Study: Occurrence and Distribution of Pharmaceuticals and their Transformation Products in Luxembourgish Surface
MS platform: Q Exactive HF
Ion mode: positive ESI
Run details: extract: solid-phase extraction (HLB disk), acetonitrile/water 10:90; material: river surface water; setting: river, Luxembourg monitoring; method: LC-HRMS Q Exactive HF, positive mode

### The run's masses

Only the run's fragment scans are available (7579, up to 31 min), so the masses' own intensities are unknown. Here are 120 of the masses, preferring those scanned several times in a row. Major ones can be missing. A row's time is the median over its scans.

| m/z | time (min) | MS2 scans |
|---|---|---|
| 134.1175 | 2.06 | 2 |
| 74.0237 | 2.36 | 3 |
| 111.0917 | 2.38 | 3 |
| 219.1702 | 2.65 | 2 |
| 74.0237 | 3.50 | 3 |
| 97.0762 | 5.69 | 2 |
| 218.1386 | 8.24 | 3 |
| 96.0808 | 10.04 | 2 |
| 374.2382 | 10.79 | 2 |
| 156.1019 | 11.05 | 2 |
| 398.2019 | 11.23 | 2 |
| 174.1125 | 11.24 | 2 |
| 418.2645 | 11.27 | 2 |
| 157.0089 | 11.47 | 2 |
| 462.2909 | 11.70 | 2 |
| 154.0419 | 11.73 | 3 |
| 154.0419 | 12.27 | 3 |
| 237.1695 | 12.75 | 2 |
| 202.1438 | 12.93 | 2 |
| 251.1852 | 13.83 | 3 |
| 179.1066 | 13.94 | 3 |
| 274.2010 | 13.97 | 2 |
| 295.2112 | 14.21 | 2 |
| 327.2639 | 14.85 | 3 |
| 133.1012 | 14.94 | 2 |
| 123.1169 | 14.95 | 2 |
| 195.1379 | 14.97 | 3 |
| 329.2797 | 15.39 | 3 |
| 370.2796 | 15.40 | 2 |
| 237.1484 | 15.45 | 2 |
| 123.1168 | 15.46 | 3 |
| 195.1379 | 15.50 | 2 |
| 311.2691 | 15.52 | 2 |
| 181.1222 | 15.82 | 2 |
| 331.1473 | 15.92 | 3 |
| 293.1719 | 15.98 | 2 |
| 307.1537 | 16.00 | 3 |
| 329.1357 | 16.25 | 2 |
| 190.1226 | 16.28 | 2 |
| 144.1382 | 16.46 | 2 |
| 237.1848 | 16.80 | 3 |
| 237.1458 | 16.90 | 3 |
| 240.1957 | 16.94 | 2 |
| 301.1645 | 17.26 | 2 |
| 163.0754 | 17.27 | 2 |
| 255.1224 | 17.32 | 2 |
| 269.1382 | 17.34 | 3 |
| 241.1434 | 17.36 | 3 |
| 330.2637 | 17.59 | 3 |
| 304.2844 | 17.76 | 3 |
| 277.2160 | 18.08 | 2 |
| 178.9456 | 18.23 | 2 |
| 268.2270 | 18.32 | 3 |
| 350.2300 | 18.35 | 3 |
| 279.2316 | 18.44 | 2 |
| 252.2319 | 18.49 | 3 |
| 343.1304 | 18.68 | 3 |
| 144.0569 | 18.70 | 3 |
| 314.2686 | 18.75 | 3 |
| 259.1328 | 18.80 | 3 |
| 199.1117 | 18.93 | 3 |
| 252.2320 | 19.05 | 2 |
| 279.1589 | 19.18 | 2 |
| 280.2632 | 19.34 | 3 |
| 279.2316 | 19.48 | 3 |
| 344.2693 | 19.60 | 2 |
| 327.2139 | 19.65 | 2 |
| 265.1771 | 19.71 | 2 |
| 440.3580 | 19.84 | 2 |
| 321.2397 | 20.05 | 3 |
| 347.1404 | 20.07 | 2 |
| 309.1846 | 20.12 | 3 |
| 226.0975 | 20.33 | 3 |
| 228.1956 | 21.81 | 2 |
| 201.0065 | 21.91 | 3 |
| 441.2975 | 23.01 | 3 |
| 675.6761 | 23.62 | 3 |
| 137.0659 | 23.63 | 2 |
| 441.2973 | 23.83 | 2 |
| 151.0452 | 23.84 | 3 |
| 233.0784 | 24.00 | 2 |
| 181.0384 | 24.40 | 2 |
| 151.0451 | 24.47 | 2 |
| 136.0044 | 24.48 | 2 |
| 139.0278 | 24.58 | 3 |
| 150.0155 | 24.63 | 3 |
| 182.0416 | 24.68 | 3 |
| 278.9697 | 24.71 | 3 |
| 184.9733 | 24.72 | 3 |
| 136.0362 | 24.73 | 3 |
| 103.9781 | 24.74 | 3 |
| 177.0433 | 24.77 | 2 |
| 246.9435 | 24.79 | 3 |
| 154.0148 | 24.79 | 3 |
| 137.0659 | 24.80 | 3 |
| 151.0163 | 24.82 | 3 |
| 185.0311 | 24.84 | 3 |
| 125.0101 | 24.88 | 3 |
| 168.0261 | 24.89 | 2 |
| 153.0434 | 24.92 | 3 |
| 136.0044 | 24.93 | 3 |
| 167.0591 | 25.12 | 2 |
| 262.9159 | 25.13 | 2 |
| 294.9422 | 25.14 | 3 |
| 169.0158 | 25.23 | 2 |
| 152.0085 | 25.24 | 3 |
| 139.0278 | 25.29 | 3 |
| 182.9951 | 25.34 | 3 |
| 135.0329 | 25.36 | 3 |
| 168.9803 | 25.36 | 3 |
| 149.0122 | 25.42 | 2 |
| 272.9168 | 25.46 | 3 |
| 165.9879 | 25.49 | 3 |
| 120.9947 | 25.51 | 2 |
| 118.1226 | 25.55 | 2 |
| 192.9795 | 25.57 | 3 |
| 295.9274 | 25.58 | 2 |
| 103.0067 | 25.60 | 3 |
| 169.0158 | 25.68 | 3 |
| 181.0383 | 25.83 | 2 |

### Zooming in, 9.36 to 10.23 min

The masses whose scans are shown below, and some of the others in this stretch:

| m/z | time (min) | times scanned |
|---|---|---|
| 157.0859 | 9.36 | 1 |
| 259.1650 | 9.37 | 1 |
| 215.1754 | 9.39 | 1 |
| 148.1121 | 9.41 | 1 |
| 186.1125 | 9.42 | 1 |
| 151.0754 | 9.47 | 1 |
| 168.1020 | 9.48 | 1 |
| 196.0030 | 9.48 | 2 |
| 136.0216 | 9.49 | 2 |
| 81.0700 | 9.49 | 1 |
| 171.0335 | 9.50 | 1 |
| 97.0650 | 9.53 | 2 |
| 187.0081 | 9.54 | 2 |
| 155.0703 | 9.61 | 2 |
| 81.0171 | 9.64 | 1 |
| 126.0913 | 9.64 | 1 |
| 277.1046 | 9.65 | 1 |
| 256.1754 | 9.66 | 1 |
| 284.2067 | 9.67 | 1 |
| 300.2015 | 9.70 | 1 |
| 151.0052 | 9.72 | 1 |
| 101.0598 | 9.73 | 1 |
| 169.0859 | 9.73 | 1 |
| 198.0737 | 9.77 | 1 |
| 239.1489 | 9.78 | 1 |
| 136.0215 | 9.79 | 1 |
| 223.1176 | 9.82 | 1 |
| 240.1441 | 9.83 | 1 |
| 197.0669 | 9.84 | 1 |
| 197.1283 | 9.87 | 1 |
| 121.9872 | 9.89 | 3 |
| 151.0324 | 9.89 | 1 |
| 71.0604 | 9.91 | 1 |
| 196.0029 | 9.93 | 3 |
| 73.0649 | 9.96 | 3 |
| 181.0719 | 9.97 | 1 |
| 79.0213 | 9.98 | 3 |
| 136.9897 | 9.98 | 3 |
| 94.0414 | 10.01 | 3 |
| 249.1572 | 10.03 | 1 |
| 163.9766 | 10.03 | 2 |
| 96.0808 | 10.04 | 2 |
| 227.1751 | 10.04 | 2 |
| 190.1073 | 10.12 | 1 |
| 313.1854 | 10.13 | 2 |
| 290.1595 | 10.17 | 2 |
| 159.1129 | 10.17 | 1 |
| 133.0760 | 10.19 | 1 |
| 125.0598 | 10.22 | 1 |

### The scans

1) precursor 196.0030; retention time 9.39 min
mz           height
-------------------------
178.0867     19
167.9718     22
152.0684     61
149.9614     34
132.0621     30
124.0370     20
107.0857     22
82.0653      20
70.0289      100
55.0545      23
Probably not a sample metabolite as such: iron adduct ion, FeC4H12O5+. A better scan would help confirm this. (p = 0.95)

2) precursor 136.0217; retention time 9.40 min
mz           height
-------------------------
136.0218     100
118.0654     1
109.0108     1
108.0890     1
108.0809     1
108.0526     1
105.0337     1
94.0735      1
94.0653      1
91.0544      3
Losses from the precursor: HCN to 109.0108. Best ion formula, uncertain: C7H6NS+.

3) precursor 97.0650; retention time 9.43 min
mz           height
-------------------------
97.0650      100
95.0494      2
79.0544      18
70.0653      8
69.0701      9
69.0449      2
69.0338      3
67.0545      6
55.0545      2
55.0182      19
Losses from the precursor: H2O to 79.0544, CO to 69.0701, CH2O to 67.0545, C3H6 to 55.0182. Small ions: 79.0544 C6H7+, 69.0701 C5H9+, 69.0338 C4H5O+, 67.0545 C5H7+, 55.0182 C3H3O+. Formula: undetermined. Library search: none.

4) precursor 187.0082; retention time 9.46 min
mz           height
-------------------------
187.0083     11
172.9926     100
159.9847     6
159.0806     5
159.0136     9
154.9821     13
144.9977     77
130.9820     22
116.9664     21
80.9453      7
Losses from the precursor: CH4O to 154.9821, C2H2O to 144.9977. Formula: undetermined. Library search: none.

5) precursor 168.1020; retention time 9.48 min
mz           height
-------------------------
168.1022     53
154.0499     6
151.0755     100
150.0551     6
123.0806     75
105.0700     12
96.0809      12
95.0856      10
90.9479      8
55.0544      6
Composition C9H14NO2+; not identified further. (p = 1.00)

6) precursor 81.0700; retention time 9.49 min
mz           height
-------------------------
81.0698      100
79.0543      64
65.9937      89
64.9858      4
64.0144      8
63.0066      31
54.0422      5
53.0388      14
Losses from the precursor: C2H4 to 53.0388. Composition C6H9+; not identified further. This ion alone may not settle the call.

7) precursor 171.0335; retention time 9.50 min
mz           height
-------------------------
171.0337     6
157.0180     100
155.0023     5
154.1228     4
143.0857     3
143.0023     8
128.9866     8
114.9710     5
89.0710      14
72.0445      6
Probably not a sample metabolite as such: calcium adduct ion, CaC7H10NNa+. (p = 0.72)

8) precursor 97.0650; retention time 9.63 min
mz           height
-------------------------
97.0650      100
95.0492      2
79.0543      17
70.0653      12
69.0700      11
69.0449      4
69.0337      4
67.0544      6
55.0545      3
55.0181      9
Losses from the precursor: H2O to 79.0543, CO to 69.0700, CH2O to 67.0544, C3H6 to 55.0181. Small ions: 79.0543 C6H7+, 69.0700 C5H9+, 69.0449 C3H5N2+, 67.0544 C5H7+, 55.0181 C3H3O+. Formula: undetermined. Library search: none.

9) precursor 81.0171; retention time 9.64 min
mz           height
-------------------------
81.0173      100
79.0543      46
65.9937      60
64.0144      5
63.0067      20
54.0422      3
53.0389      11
Losses from the precursor: H2O to 63.0067. Formula: undetermined. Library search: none.

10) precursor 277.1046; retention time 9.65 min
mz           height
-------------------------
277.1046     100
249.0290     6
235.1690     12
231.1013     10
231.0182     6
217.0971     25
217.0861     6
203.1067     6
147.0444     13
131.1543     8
Best ion formula, uncertain: C10H22KO6+. This ion alone may not settle the call.

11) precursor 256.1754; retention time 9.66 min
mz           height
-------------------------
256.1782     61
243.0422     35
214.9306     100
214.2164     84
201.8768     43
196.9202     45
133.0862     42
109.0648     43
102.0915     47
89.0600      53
Composition C10H26NO6+; not identified further. A better scan would help confirm this.

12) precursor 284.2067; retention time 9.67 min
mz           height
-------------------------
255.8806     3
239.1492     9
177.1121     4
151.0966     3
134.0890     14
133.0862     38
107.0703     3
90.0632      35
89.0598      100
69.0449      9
Best ion formula, uncertain: C12H30NO6+. This spectrum alone may not be enough to confirm it. (p = 0.68)

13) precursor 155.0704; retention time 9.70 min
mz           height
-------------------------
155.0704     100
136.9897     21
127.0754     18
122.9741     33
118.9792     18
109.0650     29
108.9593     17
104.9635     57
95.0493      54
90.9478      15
Losses from the precursor: CO to 127.0754, CH2O2 to 109.0650, C2H4O2 to 95.0493. Composition C8H11O3+; not identified further. May be an in-source fragment.

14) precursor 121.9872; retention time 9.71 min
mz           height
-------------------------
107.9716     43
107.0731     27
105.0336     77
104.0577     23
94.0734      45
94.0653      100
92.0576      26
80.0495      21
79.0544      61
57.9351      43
Formula: undetermined. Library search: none.

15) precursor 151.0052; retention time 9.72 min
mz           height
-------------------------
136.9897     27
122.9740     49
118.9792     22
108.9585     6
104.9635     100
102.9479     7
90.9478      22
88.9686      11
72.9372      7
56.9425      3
Reads as inorganic or metal-containing ion. (p = 0.80)

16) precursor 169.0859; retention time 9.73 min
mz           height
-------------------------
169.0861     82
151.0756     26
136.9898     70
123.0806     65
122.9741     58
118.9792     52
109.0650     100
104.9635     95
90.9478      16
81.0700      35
Losses from the precursor: H2O to 151.0756, CH2O2 to 123.0806, C2H4O2 to 109.0650. Likely formula C9H12O3 ([M+H]+, ion C9H13O3+).

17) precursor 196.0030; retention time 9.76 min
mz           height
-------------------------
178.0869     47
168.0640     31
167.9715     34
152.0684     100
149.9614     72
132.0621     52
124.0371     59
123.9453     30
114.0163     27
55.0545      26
Probably not a sample metabolite as such: iron adduct ion, FeC4H12O5+. A better scan would help confirm this. (p = 0.95)

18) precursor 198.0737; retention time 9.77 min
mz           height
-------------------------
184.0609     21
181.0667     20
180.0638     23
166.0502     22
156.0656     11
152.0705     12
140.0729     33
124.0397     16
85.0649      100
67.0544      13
Losses from the precursor: H2O to 180.0638. Best ion formula, uncertain: C7H13NNaO4+. (p = 0.63)

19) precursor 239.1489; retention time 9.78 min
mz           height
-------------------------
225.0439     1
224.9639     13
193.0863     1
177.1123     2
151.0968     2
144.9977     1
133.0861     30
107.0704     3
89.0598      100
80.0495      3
Likely pentaethylene glycol, OCCOCCOCCOCCOCCO (C10H22O6, [M+H]+). (p = 0.88).
Ranked candidates for C10H22O6 [M+H]+: pentaethylene glycol, OCCOCCOCCOCCOCCO 0.88; none of these 0.12

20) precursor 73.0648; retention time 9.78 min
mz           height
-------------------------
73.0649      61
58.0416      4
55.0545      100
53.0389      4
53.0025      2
Losses from the precursor: H2O to 55.0545. Likely formula C4H8O ([M+H]+, ion C4H9O+). (p = 0.95).
Ranked candidates for C4H8O [M+H]+: Butanone, CCC(C)=O 0.47; 2-methylpropanal, CC(C)C=O 0.11; none of these 0.42

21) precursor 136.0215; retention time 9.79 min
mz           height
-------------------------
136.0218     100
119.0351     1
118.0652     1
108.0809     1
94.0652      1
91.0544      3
Best ion formula, uncertain: C7H6NS+.

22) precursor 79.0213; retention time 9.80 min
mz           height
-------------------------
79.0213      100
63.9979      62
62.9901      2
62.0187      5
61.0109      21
Losses from the precursor: H2O to 61.0109. Dimethyl sulfoxide, C[S+](C)[O-]; C2H6OS, [M+H]+. No standard was run. (p = 0.90).
Ranked candidates for C2H6OS [M+H]+: Dimethyl sulfoxide, C[S+](C)[O-] 0.90; none of these 0.10

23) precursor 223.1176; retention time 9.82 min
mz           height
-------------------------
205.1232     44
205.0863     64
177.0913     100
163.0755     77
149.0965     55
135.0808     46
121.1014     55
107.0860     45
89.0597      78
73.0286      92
Small ions: 89.0597 C4H9O2+, 73.0286 C3H5O2+. Commonly read as 89.0597 (polyethylene glycol unit), though other structures fit. Formula: undetermined. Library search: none.

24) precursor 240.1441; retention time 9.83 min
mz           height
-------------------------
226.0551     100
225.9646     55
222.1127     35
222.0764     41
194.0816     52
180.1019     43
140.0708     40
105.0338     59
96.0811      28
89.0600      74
Small ions: 89.0600 C4H9O2+. Commonly read as 89.0600 (polyethylene glycol unit), though other structures fit. Formula: undetermined. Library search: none.

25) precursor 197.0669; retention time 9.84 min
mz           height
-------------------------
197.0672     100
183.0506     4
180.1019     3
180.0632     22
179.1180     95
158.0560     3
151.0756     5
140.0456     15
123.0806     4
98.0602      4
Best ion formula, uncertain: C7H9N4O3+. This spectrum alone may not be enough to confirm it.

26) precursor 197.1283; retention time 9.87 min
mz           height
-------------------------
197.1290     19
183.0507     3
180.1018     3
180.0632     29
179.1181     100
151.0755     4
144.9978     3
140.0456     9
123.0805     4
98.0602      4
Fragments: 179.1181 C10H15N2O+, 151.0755 C9H11O2+. Likely formula C10H16N2O2 ([M+H]+, ion C10H17N2O2+). (p = 0.89)

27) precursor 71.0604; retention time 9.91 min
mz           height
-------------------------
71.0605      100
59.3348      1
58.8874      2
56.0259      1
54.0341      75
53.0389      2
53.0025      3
Losses from the precursor: NH3 to 54.0341. Tentatively Aminopropionitrile, N#CCCN or a related isomer (C3H6N2, [M+H]+). (p = 0.51).
Ranked candidates for C3H6N2 [M+H]+: Aminopropionitrile, N#CCCN 0.48; none of these 0.52

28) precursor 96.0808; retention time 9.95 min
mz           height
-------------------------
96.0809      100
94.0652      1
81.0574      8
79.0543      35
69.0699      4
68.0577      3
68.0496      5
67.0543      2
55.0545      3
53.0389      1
Composition C6H10N+; not identified further. (p = 1.00)

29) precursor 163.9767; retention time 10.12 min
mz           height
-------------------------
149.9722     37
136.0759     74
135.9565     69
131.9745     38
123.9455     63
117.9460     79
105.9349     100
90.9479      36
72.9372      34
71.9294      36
Reads as inorganic or metal-containing ion. (p = 0.80)

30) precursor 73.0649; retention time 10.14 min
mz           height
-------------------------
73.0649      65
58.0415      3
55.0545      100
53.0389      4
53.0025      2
Losses from the precursor: H2O to 55.0545. Likely formula C4H8O ([M+H]+, ion C4H9O+). (p = 0.95).
Ranked candidates for C4H8O [M+H]+: Butanone, CCC(C)=O 0.47; 2-methylpropanal, CC(C)C=O 0.11; none of these 0.42

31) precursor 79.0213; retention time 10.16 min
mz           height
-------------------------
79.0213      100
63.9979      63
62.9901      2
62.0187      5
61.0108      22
Losses from the precursor: H2O to 61.0108. Dimethyl sulfoxide, C[S+](C)[O-]; C2H6OS, [M+H]+. No standard was run. (p = 0.90).
Ranked candidates for C2H6OS [M+H]+: Dimethyl sulfoxide, C[S+](C)[O-] 0.90; none of these 0.10

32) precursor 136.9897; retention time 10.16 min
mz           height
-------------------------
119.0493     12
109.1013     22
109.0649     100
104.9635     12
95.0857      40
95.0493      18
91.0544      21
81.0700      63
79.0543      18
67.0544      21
Probably not a sample metabolite as such: iron adduct ion, FeC2H9O3+. A better scan would help confirm this. (p = 0.95)

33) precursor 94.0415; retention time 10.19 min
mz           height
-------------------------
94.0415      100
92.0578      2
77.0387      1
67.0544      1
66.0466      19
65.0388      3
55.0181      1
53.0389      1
Losses from the precursor: CO to 66.0466. Small ions: 65.0388 C5H5+, 53.0389 C4H5+. Formula: undetermined. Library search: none.

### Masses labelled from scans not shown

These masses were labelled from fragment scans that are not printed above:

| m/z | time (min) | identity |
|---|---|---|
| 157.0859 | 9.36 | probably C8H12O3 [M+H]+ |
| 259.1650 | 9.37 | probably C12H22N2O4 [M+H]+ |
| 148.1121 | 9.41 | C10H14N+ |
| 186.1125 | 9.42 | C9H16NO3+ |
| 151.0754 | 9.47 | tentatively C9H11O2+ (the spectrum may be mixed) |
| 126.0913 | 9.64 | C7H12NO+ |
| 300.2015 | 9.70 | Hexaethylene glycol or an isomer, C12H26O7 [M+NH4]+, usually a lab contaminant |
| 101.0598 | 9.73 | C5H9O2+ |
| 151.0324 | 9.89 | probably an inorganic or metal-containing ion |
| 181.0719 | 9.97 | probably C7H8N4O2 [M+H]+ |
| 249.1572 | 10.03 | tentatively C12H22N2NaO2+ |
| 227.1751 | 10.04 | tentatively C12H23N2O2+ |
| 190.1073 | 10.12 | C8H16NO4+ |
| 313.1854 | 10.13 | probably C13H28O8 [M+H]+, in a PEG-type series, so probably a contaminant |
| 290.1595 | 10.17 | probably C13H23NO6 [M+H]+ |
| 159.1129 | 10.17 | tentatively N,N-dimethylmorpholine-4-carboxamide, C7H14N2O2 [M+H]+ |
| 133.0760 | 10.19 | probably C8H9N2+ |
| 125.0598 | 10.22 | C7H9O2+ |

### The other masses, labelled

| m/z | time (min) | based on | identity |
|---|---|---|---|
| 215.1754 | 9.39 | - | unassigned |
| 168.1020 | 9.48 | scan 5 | C9H14NO2+ |
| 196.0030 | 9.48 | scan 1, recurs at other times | probably an iron adduct ion (perhaps background, or a peak's tail) |
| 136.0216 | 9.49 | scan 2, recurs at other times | tentatively C7H6NS+ (perhaps background, or a peak's tail) |
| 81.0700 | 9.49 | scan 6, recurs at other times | probably C6H9+ (perhaps background, or a peak's tail) |
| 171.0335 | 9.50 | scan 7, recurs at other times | probably a calcium adduct ion (perhaps background, or a peak's tail) |
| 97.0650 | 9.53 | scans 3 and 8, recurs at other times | unassigned (perhaps background, or a peak's tail) |
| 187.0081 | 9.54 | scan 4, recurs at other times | unassigned (perhaps background, or a peak's tail) |
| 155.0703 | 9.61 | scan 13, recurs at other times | probably C8H11O3+ (perhaps background, or a peak's tail) |
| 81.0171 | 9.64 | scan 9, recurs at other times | unassigned (perhaps background, or a peak's tail) |
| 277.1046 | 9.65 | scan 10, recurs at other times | tentatively C10H22KO6+ (perhaps background, or a peak's tail) |
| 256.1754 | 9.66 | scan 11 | probably C10H26NO6+ |
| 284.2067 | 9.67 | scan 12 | tentatively C12H30NO6+ |
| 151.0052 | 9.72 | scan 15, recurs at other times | probably an inorganic or metal-containing ion (perhaps background, or a peak's tail) |
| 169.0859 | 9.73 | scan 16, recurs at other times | probably C9H12O3 [M+H]+ (perhaps background, or a peak's tail) |
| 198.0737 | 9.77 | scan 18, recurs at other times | tentatively C7H13NNaO4+ (perhaps background, or a peak's tail) |
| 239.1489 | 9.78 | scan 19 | likely pentaethylene glycol, C10H22O6 [M+H]+, usually a lab contaminant |
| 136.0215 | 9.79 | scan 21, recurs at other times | tentatively C7H6NS+ (perhaps background, or a peak's tail) |
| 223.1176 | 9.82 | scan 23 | unassigned |
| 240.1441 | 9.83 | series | probably a PEG-type polymer or detergent, in a series with steps of C2H4O |
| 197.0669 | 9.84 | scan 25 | tentatively C7H9N4O3+ |
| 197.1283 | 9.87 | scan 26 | probably C10H16N2O2 [M+H]+ |
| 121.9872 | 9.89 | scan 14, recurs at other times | unassigned (perhaps background, or a peak's tail) |
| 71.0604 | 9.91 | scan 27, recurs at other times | tentatively Aminopropionitrile or an isomer, C3H6N2 [M+H]+ (perhaps background, or a peak's tail) |
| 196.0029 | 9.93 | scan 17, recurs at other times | probably an iron adduct ion (perhaps background, or a peak's tail) |
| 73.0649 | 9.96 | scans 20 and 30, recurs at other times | probably C4H8O [M+H]+ (perhaps background, or a peak's tail) |
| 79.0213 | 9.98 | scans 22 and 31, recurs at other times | Dimethyl sulfoxide, C2H6OS [M+H]+, usually a lab contaminant (perhaps background, or a peak's tail) |
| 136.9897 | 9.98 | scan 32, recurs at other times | probably an iron adduct ion (perhaps background, or a peak's tail) |
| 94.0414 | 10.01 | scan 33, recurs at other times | unassigned (perhaps background, or a peak's tail) |
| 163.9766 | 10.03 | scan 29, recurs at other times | probably an inorganic or metal-containing ion (perhaps background, or a peak's tail) |
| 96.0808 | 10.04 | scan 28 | C6H10N+ |